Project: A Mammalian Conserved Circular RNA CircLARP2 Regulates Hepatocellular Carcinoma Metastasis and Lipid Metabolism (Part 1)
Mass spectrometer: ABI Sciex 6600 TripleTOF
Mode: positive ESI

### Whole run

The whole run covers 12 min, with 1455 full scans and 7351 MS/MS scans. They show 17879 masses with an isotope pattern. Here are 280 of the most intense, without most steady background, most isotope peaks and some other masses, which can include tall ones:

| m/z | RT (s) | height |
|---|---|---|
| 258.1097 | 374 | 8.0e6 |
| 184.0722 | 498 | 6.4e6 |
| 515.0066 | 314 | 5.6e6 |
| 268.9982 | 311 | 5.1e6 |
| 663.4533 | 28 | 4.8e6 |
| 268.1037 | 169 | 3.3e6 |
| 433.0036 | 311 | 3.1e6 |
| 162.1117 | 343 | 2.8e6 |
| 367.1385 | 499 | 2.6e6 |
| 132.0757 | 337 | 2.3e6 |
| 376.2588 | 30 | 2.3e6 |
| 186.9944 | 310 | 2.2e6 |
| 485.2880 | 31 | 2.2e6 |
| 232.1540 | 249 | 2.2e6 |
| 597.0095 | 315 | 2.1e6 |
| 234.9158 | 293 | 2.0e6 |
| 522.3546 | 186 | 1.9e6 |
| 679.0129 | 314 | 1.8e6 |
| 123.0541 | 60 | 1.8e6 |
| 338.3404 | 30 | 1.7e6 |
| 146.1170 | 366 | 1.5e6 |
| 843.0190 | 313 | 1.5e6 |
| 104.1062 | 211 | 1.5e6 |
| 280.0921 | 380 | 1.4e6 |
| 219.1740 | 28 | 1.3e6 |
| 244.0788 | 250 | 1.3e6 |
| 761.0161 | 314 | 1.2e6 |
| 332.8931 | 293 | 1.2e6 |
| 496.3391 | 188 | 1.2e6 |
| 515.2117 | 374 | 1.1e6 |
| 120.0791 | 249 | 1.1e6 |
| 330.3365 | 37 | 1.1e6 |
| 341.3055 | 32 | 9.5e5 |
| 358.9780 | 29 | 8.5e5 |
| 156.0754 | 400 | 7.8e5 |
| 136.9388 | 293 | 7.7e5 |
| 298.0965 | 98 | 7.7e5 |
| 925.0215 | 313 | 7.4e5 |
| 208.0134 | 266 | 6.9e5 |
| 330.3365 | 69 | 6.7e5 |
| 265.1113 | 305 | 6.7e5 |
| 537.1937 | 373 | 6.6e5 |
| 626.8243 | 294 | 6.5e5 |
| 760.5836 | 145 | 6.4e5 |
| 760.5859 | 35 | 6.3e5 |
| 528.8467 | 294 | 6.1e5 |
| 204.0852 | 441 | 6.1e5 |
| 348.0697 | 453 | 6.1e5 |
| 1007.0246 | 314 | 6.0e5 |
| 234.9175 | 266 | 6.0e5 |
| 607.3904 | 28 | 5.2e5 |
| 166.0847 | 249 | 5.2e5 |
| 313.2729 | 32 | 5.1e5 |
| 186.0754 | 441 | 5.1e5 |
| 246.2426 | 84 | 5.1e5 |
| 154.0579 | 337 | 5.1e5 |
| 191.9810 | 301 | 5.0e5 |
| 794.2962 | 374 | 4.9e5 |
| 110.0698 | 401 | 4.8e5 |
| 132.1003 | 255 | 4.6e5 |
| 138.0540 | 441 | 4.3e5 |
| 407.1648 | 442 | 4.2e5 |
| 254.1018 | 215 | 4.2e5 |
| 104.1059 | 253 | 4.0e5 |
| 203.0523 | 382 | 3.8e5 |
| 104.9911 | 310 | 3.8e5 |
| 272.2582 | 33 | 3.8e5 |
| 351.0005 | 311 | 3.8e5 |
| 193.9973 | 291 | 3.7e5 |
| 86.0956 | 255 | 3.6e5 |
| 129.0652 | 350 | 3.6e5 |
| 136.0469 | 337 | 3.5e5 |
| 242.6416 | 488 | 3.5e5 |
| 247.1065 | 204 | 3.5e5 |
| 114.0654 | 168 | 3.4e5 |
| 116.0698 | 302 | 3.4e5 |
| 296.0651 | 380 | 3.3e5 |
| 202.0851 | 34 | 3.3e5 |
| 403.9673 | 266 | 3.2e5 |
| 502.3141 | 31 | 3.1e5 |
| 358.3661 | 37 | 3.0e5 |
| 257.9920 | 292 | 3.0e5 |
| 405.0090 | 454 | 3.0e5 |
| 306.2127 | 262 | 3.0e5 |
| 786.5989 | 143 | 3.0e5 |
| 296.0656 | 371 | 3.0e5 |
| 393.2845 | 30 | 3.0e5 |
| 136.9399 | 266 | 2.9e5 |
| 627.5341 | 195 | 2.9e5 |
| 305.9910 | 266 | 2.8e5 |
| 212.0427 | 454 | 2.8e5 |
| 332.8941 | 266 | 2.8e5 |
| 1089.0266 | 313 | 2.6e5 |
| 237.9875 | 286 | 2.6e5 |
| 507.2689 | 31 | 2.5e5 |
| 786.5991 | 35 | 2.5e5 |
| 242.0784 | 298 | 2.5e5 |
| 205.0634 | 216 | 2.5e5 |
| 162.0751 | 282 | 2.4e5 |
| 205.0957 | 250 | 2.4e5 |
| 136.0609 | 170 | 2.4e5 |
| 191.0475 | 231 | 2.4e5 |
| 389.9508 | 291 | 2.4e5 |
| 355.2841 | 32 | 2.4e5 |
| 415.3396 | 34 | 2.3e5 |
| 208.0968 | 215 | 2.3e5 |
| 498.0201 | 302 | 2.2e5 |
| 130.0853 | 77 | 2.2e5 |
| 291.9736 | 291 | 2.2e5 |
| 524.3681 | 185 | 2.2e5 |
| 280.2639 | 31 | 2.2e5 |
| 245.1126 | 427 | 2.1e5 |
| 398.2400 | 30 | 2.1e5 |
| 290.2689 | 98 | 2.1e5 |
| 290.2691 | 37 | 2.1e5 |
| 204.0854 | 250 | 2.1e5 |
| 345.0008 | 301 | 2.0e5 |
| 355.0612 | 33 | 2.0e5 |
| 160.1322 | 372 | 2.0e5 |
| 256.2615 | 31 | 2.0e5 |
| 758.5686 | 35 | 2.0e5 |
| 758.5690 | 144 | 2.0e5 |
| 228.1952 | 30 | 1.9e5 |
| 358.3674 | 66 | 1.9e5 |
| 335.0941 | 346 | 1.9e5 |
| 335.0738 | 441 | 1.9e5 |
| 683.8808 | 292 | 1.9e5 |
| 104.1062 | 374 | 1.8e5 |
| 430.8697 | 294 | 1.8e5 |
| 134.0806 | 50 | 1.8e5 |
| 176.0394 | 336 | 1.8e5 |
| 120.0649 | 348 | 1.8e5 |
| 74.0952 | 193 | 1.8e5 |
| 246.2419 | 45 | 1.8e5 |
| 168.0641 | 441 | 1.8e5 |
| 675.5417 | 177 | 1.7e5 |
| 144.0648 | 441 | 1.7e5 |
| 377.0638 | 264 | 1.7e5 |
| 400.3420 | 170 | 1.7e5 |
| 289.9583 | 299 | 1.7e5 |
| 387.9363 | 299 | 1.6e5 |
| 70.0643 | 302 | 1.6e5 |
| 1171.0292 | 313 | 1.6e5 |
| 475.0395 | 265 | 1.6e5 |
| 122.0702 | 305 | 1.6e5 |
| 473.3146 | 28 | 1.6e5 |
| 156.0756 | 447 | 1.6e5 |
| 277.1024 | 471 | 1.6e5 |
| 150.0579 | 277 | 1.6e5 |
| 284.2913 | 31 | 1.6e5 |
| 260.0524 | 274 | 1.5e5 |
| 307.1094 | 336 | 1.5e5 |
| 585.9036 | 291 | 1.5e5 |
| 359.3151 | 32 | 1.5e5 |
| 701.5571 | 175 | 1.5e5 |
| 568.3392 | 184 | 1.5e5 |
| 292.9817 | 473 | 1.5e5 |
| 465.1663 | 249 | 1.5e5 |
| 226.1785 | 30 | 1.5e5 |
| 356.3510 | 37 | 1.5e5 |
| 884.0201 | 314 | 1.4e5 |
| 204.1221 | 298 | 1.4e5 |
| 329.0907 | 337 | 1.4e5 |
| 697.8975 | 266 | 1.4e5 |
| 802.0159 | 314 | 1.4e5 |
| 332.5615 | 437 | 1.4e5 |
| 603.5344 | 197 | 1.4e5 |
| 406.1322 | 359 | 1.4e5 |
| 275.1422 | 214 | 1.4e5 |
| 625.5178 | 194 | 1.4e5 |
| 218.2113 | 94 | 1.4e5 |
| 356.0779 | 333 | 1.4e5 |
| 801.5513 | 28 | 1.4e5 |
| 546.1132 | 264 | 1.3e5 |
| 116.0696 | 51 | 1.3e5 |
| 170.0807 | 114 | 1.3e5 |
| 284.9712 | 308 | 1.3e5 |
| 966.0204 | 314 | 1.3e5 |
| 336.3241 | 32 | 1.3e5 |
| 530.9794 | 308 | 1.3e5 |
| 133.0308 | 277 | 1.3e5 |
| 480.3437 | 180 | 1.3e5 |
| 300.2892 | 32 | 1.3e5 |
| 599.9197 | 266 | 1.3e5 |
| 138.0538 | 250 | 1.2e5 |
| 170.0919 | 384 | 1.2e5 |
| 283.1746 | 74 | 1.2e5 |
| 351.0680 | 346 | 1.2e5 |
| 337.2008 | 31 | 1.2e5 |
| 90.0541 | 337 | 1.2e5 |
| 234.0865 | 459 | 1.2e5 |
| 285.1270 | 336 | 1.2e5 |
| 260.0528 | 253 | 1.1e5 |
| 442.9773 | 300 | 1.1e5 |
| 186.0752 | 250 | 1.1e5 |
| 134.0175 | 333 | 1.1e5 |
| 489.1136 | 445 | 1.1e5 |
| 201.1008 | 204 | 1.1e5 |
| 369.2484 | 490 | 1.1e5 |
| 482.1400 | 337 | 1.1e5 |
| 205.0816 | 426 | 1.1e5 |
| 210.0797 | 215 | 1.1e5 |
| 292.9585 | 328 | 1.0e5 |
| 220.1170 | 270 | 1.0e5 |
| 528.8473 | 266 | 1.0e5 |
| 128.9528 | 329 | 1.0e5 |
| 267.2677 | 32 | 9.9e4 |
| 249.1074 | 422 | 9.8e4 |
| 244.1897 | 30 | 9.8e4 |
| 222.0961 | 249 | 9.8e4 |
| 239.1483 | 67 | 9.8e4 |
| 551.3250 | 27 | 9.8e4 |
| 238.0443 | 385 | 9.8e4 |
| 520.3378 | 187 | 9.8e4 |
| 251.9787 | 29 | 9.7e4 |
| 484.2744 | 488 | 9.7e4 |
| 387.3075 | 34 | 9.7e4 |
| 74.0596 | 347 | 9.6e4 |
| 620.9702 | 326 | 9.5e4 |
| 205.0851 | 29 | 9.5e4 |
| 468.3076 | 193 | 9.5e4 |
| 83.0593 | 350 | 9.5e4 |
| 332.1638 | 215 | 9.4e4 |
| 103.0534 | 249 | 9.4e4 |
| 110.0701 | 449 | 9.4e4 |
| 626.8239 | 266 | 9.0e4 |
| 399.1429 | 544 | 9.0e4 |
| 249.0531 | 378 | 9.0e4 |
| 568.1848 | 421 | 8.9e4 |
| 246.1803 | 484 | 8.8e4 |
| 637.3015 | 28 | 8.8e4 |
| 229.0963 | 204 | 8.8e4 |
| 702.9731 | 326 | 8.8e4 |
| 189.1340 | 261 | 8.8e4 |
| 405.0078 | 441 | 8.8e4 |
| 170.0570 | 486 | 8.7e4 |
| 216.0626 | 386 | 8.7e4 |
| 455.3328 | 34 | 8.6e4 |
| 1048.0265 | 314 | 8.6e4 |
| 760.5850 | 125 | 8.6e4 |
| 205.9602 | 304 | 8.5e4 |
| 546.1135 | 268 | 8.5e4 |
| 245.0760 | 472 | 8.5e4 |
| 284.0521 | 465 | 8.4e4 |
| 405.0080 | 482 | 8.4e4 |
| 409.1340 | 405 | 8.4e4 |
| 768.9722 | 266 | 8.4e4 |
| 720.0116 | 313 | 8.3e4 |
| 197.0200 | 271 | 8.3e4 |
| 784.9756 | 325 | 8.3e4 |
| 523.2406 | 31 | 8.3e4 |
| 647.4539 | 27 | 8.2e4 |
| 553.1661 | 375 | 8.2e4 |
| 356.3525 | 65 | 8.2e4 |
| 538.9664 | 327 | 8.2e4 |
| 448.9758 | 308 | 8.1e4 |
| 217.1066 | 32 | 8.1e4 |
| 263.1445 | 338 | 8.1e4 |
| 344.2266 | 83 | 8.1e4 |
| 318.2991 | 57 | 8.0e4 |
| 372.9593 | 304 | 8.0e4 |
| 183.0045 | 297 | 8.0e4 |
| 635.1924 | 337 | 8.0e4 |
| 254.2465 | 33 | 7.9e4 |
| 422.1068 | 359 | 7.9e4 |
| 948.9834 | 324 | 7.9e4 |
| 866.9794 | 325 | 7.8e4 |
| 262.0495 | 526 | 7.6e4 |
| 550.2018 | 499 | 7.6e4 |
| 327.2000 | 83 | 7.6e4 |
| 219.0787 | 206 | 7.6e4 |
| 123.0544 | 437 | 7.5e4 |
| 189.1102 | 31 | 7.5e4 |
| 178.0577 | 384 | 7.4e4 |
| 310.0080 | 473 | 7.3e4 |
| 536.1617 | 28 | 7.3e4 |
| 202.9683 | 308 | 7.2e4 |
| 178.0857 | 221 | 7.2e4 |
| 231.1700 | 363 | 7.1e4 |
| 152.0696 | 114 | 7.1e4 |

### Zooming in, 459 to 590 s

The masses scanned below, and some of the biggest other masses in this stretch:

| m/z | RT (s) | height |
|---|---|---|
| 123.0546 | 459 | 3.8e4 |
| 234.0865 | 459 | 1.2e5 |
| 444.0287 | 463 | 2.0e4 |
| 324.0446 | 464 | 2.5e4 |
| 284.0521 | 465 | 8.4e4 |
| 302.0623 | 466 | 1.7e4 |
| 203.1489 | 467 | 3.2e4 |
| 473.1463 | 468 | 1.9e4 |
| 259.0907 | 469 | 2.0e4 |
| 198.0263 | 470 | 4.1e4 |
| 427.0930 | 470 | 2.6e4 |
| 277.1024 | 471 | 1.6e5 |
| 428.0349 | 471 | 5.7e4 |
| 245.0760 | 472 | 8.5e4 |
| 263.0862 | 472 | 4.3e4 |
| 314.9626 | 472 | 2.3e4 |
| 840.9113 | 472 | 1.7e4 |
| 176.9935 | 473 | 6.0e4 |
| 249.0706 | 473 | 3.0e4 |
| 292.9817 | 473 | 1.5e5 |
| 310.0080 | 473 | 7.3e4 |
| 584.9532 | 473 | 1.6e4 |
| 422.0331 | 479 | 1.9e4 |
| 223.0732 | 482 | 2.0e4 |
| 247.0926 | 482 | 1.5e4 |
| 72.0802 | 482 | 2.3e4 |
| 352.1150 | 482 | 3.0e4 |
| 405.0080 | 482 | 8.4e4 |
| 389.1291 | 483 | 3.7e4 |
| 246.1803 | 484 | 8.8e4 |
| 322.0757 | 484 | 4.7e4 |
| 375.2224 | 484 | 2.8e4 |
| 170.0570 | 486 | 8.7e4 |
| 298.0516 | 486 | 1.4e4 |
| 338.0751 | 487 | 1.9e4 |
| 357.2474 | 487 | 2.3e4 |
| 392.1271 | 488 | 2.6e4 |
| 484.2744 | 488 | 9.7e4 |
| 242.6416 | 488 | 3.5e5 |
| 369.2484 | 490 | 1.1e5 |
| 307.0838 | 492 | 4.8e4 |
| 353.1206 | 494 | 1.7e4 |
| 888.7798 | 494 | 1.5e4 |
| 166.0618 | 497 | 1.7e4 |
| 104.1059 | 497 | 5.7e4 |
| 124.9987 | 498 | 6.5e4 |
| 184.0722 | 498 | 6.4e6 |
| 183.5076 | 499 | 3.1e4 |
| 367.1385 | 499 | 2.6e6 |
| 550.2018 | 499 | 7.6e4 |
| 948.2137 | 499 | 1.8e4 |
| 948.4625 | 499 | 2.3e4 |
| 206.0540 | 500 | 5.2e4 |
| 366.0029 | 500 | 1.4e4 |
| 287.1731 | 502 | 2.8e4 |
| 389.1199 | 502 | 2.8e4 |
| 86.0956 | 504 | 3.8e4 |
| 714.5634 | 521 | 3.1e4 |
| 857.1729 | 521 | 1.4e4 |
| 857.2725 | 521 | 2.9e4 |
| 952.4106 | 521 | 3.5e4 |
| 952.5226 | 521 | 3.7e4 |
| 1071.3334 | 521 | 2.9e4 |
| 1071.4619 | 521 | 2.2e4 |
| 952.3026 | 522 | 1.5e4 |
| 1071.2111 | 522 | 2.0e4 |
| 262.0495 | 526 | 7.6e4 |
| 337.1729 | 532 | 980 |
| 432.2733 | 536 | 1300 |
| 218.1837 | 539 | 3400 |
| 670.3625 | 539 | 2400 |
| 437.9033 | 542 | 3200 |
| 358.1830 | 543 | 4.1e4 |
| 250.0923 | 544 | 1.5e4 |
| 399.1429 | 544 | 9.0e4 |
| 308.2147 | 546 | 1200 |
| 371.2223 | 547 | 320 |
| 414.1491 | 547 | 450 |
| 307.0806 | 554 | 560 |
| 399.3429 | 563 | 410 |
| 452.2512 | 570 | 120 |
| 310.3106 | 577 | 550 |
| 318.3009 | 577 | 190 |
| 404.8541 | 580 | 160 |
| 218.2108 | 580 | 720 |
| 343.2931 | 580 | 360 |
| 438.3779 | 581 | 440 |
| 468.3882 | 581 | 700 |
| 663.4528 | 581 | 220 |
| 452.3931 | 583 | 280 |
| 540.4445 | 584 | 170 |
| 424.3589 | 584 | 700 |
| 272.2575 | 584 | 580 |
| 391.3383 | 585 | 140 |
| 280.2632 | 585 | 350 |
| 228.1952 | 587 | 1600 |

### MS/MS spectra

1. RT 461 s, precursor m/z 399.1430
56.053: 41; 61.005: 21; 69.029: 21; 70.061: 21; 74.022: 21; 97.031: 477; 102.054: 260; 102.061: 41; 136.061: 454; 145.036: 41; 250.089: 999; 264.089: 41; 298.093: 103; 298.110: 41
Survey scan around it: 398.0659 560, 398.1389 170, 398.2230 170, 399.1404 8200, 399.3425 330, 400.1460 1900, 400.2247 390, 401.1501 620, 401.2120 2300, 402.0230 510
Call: Level 2: S-adenosyl-L-methionine | C15H22N6O5S | [M+H]+ | OC1C(O)C(C[S+](C)CCC(N)C(=O)[O-])OC1n1cnc2c(N)ncnc21 No standard was run, so an isomer is possible.
Peak assignments:
  102.054 C4H8NO2+
  298.093 C14H12N5O3+

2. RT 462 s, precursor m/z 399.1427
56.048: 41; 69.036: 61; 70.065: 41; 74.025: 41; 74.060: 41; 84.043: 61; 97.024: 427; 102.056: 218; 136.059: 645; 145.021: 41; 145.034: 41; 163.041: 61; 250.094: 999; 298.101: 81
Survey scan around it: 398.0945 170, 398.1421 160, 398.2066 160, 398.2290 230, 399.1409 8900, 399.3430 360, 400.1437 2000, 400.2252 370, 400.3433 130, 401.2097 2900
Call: [M+H]+, C15H22N6O5S, C[S+](CCC(N)C(=O)[O-])CC1OC(n2cnc3c(N)ncnc32)C(O)C1O, S-adenosyl-L-methionine [level 2].
Peak assignments:
  74.060 C3H8NO+
  102.056 C4H8NO2+
  136.059 C4H10NO4+
  250.094 C10H12N5O3+ from *CC1OC(n2cnc3c(N)ncnc32)C(O)C1O

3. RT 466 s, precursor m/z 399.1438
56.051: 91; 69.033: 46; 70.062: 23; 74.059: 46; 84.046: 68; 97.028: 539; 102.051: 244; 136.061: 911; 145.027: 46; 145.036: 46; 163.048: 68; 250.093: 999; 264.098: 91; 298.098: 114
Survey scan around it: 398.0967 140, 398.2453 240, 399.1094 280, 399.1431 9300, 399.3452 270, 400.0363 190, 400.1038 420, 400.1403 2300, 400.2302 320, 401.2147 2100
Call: Putatively S-adenosyl-L-methionine (C15H23N6O5S, [M]+): C[S+](CCC(N)C(=O)O)CC1OC(n2cnc3c(N)ncnc32)C(O)C1O A positional isomer or stereoisomer could give the same spectrum.
Peak assignments:
  56.051 C3H6N+
  69.033 C4H5O+
  74.059 C3H8NO+
  84.046 C4H6NO+
  97.028 C5H5O2+
  145.027 C9H5O2+
  250.093 C10H12N5O3+ from *CC1OC(n2cnc3c(N)ncnc32)C(O)C1O
  298.098 C11H16N5O3S+ loss of C4H7NO2

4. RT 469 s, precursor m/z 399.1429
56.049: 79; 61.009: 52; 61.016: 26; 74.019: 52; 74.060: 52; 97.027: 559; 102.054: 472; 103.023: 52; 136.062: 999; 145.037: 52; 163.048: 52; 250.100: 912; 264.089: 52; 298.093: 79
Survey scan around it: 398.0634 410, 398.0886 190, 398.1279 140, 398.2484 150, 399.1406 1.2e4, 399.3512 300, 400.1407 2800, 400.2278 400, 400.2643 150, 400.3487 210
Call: Neutral formula C15H22N6O5S ([M+H]+); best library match S-adenosyl-L-methionine, SMILES C[S+](CCC(N)C(=O)[O-])CC1OC(n2cnc3c(N)ncnc32)C(O)C1O.
Peak assignments:
  56.049 C3H6N+
  74.060 C3H8NO+
  102.054 C4H8NO2+
  136.062 C5H6N5+ protonated adenine

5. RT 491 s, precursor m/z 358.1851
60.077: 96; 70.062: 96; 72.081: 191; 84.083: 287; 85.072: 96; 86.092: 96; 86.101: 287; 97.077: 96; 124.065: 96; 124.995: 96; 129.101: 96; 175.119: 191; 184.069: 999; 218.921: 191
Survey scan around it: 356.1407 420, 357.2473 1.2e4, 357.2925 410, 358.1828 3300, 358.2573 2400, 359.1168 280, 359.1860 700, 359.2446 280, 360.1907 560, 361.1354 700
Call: By mass alone: 97.077 C5H9N2+, 72.081 C4H10N+.

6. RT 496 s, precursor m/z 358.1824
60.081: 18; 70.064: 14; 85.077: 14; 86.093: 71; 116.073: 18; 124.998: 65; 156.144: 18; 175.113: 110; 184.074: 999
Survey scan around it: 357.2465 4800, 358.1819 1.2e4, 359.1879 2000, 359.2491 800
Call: Candidate ion formulas, none certain: C15H29NNaO7+ 0.21; C12H28N3O9+ 0.10.

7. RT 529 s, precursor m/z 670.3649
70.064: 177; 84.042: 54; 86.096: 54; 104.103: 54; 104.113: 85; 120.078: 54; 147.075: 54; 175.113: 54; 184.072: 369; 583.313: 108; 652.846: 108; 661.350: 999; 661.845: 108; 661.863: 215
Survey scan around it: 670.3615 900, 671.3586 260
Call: By mass alone: 147.075 C5H11N2O3+, 86.096 C5H12N+, 70.064 C4H8N+. Often a marker: 70.064 (proline immonium); isomers are possible.

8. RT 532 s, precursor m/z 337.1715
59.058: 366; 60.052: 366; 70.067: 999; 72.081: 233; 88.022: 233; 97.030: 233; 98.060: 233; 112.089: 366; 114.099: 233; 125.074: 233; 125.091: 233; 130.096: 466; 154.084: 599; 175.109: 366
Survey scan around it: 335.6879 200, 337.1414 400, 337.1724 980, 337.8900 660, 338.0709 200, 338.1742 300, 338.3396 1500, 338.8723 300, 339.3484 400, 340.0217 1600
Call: By mass alone: 130.096 C5H12N3O+, 72.081 C4H10N+.

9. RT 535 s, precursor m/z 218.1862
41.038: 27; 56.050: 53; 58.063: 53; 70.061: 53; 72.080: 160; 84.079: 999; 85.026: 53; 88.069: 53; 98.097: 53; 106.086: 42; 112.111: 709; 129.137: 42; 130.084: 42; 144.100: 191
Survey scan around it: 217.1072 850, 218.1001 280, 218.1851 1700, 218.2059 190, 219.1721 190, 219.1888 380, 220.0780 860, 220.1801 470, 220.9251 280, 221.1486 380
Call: The ion is C10H24N3O2+. A better scan would help confirm this. Much of the strong signal is not assigned to this ion.

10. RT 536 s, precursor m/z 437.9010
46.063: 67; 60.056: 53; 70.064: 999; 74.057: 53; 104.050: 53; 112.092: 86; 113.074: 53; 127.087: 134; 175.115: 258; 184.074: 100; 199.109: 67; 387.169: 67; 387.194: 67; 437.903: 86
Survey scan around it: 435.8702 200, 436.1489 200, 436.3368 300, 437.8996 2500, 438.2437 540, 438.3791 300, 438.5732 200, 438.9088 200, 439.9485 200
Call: By mass alone: 104.050 C7H6N+, 70.064 C4H8N+. Often a marker: 70.064 (proline immonium); isomers are possible.

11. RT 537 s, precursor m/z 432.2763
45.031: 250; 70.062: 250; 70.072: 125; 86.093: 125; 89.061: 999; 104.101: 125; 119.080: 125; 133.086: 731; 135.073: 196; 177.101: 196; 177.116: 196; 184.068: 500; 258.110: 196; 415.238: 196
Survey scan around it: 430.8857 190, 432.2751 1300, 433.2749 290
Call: Ion formula probably C18H42NO10+. The call may need more than this one scan. Much of the strong signal is not assigned to this ion.

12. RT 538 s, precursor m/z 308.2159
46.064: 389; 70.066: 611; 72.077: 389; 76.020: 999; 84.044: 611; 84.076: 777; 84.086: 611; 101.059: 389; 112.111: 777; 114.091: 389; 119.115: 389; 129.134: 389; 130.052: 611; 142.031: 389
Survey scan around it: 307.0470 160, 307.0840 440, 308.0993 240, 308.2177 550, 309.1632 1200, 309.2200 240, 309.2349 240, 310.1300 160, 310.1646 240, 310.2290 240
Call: By mass alone: 112.111 C7H14N+, 84.044 C4H6NO+, 70.066 C4H8N+, 46.064 C2H8N+. Often a marker: 84.044 (glutamate or glutamine fragment), 70.066 (proline immonium); isomers are possible.

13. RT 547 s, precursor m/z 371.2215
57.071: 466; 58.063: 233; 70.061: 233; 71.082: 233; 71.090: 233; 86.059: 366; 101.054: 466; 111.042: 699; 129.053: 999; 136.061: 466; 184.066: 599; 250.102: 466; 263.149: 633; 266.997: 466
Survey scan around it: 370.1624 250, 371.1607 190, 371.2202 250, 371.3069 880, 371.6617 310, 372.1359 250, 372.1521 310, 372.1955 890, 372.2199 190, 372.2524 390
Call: By mass alone: 86.059 C4H8NO+, 57.071 C4H9+. The spectrum may be mixed.

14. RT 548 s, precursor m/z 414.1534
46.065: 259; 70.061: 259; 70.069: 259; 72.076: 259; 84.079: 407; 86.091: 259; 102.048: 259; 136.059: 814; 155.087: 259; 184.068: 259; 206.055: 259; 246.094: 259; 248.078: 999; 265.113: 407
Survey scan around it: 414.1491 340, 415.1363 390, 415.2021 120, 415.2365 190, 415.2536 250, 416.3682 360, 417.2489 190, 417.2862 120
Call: By mass alone: 84.079 C5H10N+, 46.065 C2H8N+. Often a marker: 84.079 (lysine or pipecolate immonium); isomers are possible.

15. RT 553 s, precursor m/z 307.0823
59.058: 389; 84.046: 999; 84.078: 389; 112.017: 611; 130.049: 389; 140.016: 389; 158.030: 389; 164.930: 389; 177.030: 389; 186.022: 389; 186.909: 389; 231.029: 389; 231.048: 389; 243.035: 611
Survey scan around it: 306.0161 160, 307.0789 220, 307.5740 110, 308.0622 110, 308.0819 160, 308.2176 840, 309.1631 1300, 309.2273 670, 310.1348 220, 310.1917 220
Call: By mass alone: 84.046 C4H6NO+. Often a marker: 84.046 (glutamate or glutamine fragment); isomers are possible.

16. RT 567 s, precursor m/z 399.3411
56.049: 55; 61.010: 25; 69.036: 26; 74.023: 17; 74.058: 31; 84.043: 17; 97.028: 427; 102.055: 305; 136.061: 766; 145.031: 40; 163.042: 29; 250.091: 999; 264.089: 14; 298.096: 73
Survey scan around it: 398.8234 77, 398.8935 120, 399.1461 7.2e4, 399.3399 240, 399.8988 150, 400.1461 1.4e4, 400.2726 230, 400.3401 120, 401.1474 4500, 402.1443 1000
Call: By mass alone: 102.055 C4H8NO2+, 56.049 C3H6N+. The spectrum may be mixed.

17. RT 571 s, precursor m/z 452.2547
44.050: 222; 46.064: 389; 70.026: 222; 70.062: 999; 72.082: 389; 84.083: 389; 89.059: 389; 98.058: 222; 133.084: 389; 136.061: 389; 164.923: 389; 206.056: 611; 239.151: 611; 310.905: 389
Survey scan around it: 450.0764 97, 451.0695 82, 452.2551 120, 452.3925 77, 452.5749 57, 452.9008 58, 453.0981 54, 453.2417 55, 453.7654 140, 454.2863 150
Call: By mass alone: 89.059 C4H9O2+, 72.082 C4H10N+, 46.064 C2H8N+, 44.050 C2H6N+. Often a marker: 89.059 (polyethylene glycol unit); isomers are possible. The spectrum may be mixed.

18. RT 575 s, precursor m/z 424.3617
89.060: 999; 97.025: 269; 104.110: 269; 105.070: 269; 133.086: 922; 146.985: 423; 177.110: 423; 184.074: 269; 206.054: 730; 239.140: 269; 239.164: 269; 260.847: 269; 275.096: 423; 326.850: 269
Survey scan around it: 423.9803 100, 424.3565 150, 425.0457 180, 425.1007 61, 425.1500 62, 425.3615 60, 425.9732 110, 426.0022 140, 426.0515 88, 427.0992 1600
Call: The ion is C22H50NO6+. A better scan would help confirm this. Much of the strong signal is not assigned to this ion.

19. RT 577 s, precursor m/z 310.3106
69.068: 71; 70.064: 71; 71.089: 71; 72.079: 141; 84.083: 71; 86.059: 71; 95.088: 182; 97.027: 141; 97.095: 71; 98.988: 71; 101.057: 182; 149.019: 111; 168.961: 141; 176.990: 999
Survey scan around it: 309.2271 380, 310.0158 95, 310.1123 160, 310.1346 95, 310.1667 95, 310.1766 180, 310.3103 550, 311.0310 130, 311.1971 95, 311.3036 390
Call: Ion formula probably C20H40NO+. The call may need more than this one scan. Much of the strong signal is not assigned to this ion. The spectrum may be mixed.

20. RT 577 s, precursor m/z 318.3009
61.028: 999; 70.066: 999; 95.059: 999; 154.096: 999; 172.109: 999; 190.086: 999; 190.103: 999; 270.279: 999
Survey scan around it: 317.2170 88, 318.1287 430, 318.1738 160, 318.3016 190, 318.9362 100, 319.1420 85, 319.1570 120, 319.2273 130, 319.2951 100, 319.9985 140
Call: Ion formula probably C18H40NO3+. A better scan would help confirm this. The spectrum may be mixed.

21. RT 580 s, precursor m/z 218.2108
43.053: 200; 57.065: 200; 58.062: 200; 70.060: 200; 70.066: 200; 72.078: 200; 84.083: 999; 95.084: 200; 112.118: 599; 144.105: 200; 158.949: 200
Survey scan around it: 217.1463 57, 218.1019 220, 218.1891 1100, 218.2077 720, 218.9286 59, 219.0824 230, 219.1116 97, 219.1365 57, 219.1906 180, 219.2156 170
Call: C12H28NO2+; most likely C12H27NO2 as [M+H]+. No structure assigned. Much of the strong signal is not assigned to this ion.

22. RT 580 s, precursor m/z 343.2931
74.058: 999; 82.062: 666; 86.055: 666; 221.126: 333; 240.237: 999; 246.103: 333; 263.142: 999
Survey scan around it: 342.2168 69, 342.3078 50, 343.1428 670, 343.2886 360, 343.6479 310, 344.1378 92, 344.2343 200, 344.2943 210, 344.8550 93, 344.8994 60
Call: Ion formula probably C19H39N2O3+. A better scan would help confirm this. Much of the strong signal is not assigned to this ion.

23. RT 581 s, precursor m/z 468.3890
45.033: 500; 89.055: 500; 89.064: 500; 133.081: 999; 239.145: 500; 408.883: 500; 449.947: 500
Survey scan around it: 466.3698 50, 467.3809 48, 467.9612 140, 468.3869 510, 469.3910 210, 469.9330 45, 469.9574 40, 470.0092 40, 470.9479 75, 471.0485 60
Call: The ion is C24H54NO7+. A better scan would help confirm this. Much of the strong signal is not assigned to this ion.

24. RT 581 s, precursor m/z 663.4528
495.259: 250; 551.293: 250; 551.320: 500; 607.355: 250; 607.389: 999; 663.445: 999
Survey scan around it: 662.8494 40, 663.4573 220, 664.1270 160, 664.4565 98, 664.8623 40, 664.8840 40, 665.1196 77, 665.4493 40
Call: [M+H]+ of C42H63O4P; a weak lead is Tris(2,4-di-tert-butylphenyl)phosphate, CC(C)(C)c1ccc(OP(=O)(Oc2ccc(C(C)(C)C)cc2C(C)(C)C)Oc2ccc(C(C)(C)C)cc2C(C)(C)C)c(C(C)(C)C)c1 or something close to it. The spectrum may be mixed.

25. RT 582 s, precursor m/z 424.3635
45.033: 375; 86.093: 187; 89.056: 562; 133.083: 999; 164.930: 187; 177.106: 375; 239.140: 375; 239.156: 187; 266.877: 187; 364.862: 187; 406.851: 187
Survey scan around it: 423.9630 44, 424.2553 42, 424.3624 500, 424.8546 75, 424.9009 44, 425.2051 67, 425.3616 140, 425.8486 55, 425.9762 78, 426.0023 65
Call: The ion is C22H50NO6+. A better scan would help confirm this. Much of the strong signal is not assigned to this ion. The spectrum may be mixed.

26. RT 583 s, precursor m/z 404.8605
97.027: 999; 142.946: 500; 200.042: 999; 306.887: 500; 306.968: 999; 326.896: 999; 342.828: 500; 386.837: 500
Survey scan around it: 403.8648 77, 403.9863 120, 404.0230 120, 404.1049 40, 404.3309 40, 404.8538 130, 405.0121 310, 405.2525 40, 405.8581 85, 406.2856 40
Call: Reads as inorganic or metal-containing ion. Estimated probability 0.65.

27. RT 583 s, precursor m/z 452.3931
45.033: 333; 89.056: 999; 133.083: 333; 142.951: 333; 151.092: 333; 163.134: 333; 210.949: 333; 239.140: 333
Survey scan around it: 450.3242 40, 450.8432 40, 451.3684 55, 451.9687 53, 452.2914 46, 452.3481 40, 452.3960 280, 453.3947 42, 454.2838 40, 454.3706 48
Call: The ion is C24H54NO6+. A better scan would help confirm this. Much of the strong signal is not assigned to this ion. The spectrum may be mixed.

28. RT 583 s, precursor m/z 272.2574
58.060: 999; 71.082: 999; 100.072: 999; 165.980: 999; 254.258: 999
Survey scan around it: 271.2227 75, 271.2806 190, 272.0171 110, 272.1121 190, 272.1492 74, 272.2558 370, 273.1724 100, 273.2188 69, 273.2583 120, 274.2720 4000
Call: Ion formula probably C16H34NO2+. Much of the strong signal is not assigned to this ion. The spectrum may be mixed.

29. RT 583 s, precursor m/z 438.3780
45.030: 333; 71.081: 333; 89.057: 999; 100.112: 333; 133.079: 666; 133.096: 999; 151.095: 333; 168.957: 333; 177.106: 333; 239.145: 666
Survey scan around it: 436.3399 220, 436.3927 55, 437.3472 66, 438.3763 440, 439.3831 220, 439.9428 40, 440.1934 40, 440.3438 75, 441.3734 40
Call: The ion is C23H52NO6+. A better scan would help confirm this. Much of the strong signal is not assigned to this ion.

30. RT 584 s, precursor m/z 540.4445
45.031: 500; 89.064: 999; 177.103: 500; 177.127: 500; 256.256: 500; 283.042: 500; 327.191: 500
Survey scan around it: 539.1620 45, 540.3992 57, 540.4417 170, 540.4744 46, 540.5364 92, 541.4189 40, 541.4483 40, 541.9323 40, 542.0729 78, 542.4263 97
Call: The ion is C28H62NO8+. A better scan would help confirm this. The spectrum may be mixed.

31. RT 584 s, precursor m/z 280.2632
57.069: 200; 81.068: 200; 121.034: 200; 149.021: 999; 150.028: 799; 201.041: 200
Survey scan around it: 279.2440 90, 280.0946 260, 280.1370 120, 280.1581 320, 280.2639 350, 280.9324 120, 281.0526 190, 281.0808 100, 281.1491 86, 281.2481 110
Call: Ion formula probably C18H34NO+. The call may need more than this one scan. Much of the strong signal is not assigned to this ion. The spectrum may be mixed.

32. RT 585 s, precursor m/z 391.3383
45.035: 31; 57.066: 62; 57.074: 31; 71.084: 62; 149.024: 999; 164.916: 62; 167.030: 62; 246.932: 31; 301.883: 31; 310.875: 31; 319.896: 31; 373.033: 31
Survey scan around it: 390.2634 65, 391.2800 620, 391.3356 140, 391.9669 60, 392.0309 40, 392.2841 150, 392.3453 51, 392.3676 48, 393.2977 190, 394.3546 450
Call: By mass alone: 71.084 C5H11+. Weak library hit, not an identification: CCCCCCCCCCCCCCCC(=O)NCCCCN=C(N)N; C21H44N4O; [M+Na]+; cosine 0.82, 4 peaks. The spectrum may be mixed.

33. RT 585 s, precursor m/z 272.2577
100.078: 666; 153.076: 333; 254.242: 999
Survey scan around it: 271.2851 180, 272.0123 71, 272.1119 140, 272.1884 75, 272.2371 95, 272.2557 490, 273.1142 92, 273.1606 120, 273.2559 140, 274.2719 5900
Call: Ion formula probably C16H34NO2+. Much of the strong signal is not assigned to this ion. The spectrum may be mixed.

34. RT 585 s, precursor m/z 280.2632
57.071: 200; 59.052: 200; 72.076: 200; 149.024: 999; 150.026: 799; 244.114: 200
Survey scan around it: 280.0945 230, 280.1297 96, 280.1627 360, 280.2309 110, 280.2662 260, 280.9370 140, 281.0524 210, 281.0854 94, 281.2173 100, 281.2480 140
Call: Ion formula probably C18H34NO+. The call may need more than this one scan. Much of the strong signal is not assigned to this ion. The spectrum may be mixed.

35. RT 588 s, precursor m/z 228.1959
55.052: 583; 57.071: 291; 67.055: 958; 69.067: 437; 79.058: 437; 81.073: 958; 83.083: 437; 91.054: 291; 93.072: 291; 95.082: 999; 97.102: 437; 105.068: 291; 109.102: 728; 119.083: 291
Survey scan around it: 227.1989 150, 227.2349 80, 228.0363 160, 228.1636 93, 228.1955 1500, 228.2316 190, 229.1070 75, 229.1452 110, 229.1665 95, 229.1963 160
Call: Ion formula probably C13H26NO2+. Much of the strong signal is not assigned to this ion.

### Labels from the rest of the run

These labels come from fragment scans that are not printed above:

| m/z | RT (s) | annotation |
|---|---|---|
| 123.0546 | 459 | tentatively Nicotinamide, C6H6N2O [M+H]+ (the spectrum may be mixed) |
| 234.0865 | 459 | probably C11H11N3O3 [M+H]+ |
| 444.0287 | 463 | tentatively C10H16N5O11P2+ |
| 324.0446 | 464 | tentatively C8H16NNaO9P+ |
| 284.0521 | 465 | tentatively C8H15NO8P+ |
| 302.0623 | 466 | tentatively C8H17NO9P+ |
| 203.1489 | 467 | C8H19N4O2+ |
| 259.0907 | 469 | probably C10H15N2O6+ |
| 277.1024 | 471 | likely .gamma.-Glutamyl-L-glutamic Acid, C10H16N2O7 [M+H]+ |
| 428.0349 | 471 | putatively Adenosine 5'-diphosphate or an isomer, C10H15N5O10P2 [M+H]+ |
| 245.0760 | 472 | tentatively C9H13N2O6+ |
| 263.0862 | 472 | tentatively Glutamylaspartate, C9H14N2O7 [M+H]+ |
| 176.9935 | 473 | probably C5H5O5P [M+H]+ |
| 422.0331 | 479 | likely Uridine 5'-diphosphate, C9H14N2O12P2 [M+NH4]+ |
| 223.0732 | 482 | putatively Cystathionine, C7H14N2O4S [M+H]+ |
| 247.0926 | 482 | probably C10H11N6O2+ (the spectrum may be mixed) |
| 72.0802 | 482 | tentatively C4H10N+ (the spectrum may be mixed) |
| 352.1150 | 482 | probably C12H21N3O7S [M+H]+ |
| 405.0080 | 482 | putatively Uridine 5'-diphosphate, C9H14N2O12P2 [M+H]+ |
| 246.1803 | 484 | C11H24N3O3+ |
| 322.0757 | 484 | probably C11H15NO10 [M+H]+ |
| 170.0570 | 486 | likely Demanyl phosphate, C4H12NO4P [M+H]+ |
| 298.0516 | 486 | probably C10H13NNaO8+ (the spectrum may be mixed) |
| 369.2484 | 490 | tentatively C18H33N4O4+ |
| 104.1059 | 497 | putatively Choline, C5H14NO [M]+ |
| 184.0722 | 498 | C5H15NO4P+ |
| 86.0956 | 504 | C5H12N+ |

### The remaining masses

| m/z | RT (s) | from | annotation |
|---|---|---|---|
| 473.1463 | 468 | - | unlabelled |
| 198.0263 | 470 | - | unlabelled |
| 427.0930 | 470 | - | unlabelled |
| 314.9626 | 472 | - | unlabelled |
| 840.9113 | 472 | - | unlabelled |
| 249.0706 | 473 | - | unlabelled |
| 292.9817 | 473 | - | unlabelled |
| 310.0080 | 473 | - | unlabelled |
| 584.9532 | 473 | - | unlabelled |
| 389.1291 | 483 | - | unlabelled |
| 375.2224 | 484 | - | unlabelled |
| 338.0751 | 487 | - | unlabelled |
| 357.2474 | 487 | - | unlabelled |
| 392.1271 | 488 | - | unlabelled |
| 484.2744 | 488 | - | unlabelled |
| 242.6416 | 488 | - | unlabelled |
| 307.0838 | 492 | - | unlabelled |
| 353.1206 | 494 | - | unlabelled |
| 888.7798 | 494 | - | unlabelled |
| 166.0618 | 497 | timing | probably [M+H-H2O]+ of the molecule that gives 184.0722 (C5H14NO4P) |
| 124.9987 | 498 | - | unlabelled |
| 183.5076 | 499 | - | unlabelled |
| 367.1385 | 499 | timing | probably [2M+H]+ of the molecule that gives 184.0722 (C5H14NO4P) |
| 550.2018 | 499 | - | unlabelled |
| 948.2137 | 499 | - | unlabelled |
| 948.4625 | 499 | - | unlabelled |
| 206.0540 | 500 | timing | probably [M+Na]+ of the molecule that gives 184.0722 (C5H14NO4P) |
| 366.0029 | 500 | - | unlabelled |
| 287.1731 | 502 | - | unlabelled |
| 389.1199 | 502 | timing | probably [2M+Na]+ of the molecule that gives 184.0722 (C5H14NO4P) |
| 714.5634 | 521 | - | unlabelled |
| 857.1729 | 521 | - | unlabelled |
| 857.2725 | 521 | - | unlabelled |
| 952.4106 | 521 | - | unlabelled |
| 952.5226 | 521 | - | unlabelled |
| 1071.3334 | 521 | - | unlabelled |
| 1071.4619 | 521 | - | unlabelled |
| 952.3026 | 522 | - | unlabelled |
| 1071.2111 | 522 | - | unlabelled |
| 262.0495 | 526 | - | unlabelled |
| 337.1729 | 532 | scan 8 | unlabelled |
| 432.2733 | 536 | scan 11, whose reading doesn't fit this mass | unlabelled |
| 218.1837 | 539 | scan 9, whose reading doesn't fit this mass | unlabelled |
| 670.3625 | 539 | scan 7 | unlabelled |
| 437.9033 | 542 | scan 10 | unlabelled |
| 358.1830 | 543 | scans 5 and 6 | unlabelled |
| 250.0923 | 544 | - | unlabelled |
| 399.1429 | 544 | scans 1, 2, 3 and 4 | putatively S-adenosyl-L-methionine, C15H22N6O5S [M+H]+ |
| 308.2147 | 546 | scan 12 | unlabelled |
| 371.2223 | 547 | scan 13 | unlabelled |
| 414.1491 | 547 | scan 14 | unlabelled |
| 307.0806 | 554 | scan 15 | unlabelled |
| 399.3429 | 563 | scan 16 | unlabelled |
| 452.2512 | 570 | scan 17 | unlabelled |
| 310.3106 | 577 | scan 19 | tentatively C20H40NO+ (the spectrum may be mixed) |
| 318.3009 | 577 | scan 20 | tentatively C18H40NO3+ (the spectrum may be mixed) |
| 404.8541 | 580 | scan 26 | probably an inorganic or metal-containing ion |
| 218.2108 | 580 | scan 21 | probably C12H27NO2 [M+H]+ (the spectrum may be mixed) |
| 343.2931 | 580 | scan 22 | tentatively C19H39N2O3+ (the spectrum may be mixed) |
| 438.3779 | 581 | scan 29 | probably C23H52NO6+ (the spectrum may be mixed) |
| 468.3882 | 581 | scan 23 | probably C24H54NO7+ (the spectrum may be mixed) |
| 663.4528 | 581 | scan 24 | tentatively Tris(2,4-di-tert-butylphenyl)phosphate or an isomer, C42H63O4P [M+H]+ (the spectrum may be mixed), usually a lab contaminant |
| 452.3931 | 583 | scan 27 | probably C24H54NO6+ (the spectrum may be mixed) |
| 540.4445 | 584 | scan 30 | probably C28H62NO8+ (the spectrum may be mixed) |
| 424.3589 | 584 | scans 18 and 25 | probably C22H50NO6+ (the spectrum may be mixed) |
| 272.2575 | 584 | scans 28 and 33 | tentatively C16H34NO2+ (the spectrum may be mixed) |
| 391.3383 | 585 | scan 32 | unlabelled |
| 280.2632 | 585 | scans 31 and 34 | tentatively C18H34NO+ (the spectrum may be mixed) |
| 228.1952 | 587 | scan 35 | tentatively C13H26NO2+ (the spectrum may be mixed) |

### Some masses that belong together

- At 498 s, 5 masses probably come from one molecule, C5H14NO4P: 184.0722 [M+H]+, 206.0540 [M+Na]+, 166.0618 [M+H-H2O]+, 367.1385 [2M+H]+ and 389.1199 [2M+Na]+.